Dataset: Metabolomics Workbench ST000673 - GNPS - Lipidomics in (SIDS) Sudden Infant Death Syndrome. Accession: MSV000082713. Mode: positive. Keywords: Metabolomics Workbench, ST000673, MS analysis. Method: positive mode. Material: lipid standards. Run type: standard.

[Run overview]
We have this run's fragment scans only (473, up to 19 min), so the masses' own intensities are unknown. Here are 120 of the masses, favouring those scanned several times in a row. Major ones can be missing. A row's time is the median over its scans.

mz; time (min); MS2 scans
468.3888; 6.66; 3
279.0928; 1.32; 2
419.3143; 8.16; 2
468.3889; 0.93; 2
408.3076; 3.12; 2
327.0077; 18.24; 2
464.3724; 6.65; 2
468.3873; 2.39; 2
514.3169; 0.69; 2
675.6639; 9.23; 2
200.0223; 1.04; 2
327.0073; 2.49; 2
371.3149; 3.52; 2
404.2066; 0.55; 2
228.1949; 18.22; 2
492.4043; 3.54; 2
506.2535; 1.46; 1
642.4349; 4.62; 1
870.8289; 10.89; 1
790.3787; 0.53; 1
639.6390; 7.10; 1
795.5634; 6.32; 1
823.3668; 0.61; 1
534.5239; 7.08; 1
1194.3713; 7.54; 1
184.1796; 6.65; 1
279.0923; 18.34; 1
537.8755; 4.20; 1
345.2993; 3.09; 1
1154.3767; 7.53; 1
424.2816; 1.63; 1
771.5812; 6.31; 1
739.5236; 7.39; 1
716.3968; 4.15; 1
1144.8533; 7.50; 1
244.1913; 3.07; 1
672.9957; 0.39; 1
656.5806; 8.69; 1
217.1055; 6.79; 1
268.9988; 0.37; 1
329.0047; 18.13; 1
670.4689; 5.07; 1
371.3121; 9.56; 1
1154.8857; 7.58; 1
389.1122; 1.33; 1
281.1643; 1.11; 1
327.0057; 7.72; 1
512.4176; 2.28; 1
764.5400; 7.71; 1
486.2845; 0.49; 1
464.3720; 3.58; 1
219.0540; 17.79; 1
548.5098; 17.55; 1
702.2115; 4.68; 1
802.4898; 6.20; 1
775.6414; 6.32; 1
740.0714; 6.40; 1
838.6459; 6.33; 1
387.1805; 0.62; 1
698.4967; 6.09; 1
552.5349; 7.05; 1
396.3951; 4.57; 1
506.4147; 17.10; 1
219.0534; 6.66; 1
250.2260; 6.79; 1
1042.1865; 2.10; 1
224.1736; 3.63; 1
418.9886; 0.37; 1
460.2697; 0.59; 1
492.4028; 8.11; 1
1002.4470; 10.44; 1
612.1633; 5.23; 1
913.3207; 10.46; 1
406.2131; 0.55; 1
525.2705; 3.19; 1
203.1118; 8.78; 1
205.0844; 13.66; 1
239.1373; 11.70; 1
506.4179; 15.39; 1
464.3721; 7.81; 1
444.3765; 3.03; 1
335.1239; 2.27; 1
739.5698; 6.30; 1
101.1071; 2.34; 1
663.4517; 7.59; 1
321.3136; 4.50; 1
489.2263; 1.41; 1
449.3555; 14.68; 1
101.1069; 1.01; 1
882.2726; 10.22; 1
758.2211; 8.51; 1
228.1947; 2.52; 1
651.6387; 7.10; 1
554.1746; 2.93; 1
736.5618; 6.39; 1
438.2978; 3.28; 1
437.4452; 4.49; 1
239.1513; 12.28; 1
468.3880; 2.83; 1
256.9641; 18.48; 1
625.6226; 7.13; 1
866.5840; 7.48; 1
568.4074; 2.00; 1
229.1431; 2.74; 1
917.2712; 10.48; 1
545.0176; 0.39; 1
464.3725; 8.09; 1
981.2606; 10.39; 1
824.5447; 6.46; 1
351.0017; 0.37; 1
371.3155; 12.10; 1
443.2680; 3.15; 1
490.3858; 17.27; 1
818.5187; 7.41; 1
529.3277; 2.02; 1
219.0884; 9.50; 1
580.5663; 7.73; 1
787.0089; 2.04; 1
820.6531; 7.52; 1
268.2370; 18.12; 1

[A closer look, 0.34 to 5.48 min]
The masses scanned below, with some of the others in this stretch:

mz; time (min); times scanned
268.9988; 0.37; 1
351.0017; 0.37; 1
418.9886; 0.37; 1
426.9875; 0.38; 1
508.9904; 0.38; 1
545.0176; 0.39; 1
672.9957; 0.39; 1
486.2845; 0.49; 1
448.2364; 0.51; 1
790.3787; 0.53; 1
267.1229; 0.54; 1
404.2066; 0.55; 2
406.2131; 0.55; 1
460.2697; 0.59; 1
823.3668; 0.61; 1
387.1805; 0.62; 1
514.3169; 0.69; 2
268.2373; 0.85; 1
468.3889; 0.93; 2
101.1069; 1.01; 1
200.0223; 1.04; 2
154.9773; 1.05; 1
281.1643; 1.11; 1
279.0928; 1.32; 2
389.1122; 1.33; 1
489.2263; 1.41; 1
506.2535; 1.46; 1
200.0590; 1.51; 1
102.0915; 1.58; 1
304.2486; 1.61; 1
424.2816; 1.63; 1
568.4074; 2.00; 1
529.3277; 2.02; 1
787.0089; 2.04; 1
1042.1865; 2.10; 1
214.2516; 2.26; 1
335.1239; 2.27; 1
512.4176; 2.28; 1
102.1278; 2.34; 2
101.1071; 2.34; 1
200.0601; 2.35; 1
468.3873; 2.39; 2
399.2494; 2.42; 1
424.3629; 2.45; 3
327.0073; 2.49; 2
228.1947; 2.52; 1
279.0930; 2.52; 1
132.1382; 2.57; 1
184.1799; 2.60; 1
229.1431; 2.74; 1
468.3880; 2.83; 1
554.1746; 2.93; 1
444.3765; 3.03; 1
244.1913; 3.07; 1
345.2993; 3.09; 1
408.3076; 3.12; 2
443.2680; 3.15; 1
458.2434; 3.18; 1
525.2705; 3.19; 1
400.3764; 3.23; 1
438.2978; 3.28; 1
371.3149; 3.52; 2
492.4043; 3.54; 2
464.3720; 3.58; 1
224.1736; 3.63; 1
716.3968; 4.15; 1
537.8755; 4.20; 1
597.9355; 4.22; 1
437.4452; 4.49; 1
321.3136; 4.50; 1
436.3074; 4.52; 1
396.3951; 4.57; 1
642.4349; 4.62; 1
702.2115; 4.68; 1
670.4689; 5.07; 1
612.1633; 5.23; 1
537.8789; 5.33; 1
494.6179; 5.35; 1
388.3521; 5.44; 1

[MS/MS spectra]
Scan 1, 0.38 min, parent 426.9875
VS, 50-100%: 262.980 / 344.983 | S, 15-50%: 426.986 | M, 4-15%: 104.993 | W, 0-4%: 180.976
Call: Likely inorganic or metal-containing ion.

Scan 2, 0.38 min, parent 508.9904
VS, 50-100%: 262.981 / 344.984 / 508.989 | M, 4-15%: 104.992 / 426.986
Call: Likely inorganic or metal-containing ion.

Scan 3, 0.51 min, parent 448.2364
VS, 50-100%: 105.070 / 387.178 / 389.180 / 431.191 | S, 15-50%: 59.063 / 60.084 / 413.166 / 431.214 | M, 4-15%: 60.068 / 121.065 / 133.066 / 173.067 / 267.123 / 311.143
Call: Small ions: 121.065 C8H9O+, 105.070 C8H9+.

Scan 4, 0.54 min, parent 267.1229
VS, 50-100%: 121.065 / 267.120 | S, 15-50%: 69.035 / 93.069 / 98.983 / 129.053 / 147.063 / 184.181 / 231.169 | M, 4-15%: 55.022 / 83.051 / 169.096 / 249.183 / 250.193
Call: Precursor loses C6H10O4 to 121.065. Small ions: 121.065 C8H9O+. Candidate ion formulas, none certain: C14H19O5+ 0.36.

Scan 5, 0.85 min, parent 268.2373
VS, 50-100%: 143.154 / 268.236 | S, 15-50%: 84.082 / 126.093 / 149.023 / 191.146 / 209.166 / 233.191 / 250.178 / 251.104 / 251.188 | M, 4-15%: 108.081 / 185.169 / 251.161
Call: Small ions: 143.154 C8H19N2+, 108.081 C7H10N+.

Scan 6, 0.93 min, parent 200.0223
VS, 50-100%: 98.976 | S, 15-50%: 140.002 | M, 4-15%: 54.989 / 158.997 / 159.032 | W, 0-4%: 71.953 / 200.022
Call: Likely calcium adduct ion: CaC6H10NO4+.

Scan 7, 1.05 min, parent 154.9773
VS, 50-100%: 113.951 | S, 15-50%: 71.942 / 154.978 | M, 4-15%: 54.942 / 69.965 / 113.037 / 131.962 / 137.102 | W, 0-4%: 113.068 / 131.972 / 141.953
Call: Likely inorganic or metal-containing ion.

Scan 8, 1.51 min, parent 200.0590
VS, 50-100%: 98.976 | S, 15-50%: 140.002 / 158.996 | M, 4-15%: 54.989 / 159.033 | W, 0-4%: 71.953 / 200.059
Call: Likely calcium adduct ion: CaC7H14NO3+.

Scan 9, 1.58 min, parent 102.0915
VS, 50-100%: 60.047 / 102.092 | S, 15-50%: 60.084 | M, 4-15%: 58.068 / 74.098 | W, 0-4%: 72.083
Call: Best ion formula, uncertain: C5H12NO+.

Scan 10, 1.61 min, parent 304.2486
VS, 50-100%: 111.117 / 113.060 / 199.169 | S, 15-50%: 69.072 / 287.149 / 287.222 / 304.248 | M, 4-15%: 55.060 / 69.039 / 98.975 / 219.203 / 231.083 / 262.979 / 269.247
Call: Likely 2,2,4-Trimethyl-1,3-pentadienol diisobutyrate, CC(C)C(=O)OCC(C)(C)C(OC(=O)C(C)C)C(C)C (C16H30O4, [M+NH4]+).
Peak formulas, by exact mass: 304.248 C16H34NO4+ (precursor); 287.222 C16H31O4+ (NH3 lost); 199.169 C12H23O2+ (C4H11NO2 lost); 113.060 C6H9O2+; 111.117 C8H15+ (C8H19NO4 lost)
Ranked candidates for C16H30O4 [M+NH4]+: 2,2,4-Trimethyl-1,3-pentadienol diisobutyrate, CC(C)C(=O)OCC(C)(C)C(OC(=O)C(C)C)C(C)C, p=85%; other, p=15%

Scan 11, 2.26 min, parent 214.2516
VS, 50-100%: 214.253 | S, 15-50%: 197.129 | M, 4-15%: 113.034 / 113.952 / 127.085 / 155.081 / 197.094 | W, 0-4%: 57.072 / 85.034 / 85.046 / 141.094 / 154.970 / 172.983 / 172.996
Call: Best ion formula, uncertain: C14H32N+.

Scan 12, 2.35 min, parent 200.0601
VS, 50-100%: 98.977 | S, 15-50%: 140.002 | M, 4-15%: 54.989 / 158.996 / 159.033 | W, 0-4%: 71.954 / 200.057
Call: Likely calcium adduct ion: CaC7H14NO3+.

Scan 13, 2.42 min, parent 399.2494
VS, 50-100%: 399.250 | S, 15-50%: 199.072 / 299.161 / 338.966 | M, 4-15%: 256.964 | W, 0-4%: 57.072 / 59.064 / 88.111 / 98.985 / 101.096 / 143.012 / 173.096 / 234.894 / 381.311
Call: Likely Tri(butoxyethyl)phosphate, CCCCOCCOP(=O)(OCCOCCCC)OCCOCCCC or a close isomer (C18H39O7P, [M+H]+).
Peak formulas, by exact mass: 399.250 C18H40O7P+ (precursor); 299.161 C12H28O6P+ (C6H12O lost); 199.072 C6H16O5P+; 101.096 C6H13O+; 98.985 H4O4P+
Ranked candidates for C18H39O7P [M+H]+: Tri(butoxyethyl)phosphate, CCCCOCCOP(=O)(OCCOCCCC)OCCOCCCC, p=40%; other, p=60%

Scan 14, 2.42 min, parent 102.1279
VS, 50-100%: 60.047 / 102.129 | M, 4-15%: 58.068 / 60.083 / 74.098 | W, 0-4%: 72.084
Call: Best ion formula, uncertain: C6H16N+.

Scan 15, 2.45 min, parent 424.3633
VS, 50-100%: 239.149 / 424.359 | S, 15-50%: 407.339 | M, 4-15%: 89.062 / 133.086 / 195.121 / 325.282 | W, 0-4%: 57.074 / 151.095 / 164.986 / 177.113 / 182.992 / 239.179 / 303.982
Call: [M+NH4]+ of C22H46O6; a weak lead is Laureth-5, CCCCCCCCCCCCOCCOCCOCCOCCOCCO or something close to it. A better scan would help confirm this.
Peak formulas, by exact mass: 424.359 C22H50NO6+ (precursor); 239.149 C10H23O6+ (C12H27N lost); 195.121 C8H19O5+; 151.095 C6H15O4+

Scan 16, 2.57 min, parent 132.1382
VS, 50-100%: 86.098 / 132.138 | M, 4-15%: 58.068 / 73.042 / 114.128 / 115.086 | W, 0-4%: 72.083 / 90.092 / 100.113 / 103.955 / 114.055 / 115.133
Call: Best ion formula, uncertain: C7H18NO+. This spectrum alone may not be enough to confirm it.

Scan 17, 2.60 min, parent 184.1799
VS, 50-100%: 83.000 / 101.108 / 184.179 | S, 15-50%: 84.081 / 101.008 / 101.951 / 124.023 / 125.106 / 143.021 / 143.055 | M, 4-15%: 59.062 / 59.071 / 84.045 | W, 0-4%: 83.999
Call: Best ion formula, uncertain: C10H22N3+. This ion alone may not settle the call.

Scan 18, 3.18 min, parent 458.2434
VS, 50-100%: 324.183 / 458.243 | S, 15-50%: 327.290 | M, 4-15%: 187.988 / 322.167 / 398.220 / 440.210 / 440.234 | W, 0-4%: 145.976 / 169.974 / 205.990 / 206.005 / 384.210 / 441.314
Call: Precursor loses H2O to 440.234, C2H4O2 to 398.220.

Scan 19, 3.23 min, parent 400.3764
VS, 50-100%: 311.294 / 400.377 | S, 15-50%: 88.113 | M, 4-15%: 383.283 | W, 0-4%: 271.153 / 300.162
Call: Candidate ion formulas, none certain: C24H50NO3+ 0.42.

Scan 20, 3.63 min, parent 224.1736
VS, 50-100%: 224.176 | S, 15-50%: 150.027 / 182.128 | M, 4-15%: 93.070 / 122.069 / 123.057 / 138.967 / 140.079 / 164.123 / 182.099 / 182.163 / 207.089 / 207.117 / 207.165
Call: Precursor loses C2H2O to 182.163, C3H6 to 182.128.

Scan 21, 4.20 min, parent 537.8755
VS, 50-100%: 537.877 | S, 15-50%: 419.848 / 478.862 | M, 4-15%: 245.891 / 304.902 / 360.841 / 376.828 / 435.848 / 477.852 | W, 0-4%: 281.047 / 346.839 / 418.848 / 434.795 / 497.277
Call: Likely inorganic or metal-containing ion.

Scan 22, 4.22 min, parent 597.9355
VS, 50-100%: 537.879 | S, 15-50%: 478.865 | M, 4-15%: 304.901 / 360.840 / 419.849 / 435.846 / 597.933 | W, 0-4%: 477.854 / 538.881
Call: Likely inorganic or metal-containing ion.

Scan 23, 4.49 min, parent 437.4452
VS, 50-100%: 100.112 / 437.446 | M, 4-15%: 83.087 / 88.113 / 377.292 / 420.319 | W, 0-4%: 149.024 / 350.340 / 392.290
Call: Likely formula C28H56N2O ([M+H]+, ion C28H57N2O+).
Peak formulas, by exact mass: 437.446 C28H57N2O+ (precursor); 100.112 C6H14N+

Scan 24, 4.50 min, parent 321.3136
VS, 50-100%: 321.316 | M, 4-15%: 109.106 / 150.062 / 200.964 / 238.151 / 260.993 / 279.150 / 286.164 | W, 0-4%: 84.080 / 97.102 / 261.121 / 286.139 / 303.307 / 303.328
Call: Small ions: 97.102 C7H13+, 84.080 C5H10N+. Commonly read as 84.080 (lysine or pipecolate immonium), though other structures fit.

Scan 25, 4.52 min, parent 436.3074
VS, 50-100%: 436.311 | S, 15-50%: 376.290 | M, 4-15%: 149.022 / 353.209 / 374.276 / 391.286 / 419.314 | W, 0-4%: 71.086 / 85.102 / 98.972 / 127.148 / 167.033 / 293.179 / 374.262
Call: Precursor loses CH3NO to 391.286. Small ions: 71.086 C5H11+.

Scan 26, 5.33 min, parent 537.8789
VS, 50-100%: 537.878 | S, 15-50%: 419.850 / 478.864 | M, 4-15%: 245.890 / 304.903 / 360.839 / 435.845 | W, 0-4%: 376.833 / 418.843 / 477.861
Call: Likely inorganic or metal-containing ion.

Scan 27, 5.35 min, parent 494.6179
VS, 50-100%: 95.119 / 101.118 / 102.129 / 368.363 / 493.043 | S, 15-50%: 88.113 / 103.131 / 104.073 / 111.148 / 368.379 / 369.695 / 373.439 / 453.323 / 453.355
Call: Small ions: 88.113 C5H14N+.

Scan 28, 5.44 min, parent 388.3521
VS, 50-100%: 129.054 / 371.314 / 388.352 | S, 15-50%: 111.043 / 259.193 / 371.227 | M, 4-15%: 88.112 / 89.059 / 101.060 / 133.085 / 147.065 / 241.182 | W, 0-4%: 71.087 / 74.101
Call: Small ions: 101.060 C5H9O2+, 89.059 C4H9O2+, 88.112 C5H14N+.

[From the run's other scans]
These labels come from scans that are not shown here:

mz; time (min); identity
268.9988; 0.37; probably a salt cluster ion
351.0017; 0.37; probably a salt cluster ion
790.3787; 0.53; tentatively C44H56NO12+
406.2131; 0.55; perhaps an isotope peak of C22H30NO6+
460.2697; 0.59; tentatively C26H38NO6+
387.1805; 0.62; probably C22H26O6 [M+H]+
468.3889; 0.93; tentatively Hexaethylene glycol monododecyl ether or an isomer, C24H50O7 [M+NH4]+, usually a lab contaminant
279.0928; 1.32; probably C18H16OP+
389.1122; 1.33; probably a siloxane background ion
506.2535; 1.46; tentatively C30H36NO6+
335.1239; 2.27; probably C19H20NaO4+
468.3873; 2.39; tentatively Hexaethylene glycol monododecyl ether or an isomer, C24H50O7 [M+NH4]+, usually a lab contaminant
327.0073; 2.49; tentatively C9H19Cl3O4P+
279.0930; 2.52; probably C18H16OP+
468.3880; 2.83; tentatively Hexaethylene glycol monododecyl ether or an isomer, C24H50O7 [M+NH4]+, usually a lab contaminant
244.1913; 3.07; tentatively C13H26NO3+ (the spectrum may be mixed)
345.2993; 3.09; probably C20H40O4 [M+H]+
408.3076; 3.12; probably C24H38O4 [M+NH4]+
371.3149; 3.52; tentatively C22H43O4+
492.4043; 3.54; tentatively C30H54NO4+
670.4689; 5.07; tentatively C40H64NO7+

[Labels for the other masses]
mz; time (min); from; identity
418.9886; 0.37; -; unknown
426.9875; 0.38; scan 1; probably an inorganic or metal-containing ion
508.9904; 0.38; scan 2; probably an inorganic or metal-containing ion
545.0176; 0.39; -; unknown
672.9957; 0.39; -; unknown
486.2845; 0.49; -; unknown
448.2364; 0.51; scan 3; unknown
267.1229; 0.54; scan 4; unknown
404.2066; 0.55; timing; probably [M+NH4]+ of the molecule that gives 387.1805 (C22H26O6)
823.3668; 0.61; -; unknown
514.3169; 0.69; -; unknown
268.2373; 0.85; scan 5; unknown
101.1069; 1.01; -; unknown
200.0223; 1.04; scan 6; probably a calcium adduct ion
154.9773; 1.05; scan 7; probably an inorganic or metal-containing ion
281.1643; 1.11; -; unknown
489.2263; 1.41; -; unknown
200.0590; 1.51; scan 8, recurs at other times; probably a calcium adduct ion (perhaps background, or a peak's tail)
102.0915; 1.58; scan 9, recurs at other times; tentatively C5H12NO+ (perhaps background, or a peak's tail)
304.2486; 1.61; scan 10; likely 2,2,4-Trimethyl-1,3-pentadienol diisobutyrate, C16H30O4 [M+NH4]+, usually a lab contaminant
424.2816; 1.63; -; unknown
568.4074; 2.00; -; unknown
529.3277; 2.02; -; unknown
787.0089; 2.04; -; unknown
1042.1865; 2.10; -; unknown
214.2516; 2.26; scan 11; tentatively C14H32N+
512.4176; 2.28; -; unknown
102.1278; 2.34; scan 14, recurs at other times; tentatively C6H16N+ (perhaps background, or a peak's tail)
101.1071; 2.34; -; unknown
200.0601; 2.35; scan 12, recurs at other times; probably a calcium adduct ion (perhaps background, or a peak's tail)
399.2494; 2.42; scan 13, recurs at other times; likely Tri(butoxyethyl)phosphate or an isomer, C18H39O7P [M+H]+, usually a lab contaminant (perhaps background, or a peak's tail)
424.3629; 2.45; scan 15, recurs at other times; tentatively Laureth-5 or an isomer, C22H46O6 [M+NH4]+, usually a lab contaminant (perhaps background, or a peak's tail)
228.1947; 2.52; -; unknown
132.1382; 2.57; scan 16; tentatively C7H18NO+
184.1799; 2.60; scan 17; tentatively C10H22N3+
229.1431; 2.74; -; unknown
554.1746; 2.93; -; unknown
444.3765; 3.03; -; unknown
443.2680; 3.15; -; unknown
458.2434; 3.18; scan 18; unknown
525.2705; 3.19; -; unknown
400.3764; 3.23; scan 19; unknown
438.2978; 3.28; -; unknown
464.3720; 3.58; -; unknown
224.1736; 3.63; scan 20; unknown
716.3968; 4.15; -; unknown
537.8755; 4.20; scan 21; probably an inorganic or metal-containing ion
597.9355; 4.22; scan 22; probably an inorganic or metal-containing ion
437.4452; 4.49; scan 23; probably C28H56N2O [M+H]+
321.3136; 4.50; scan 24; unknown
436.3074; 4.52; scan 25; unknown
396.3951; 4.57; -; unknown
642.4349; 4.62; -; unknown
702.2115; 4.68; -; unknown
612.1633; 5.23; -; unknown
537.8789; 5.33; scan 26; probably an inorganic or metal-containing ion
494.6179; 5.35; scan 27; unknown
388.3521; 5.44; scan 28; unknown

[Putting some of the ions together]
- At 0.62 min, 2 masses probably come from one molecule, C22H26O6: 387.1805 [M+H]+ and 404.2066 [M+NH4]+.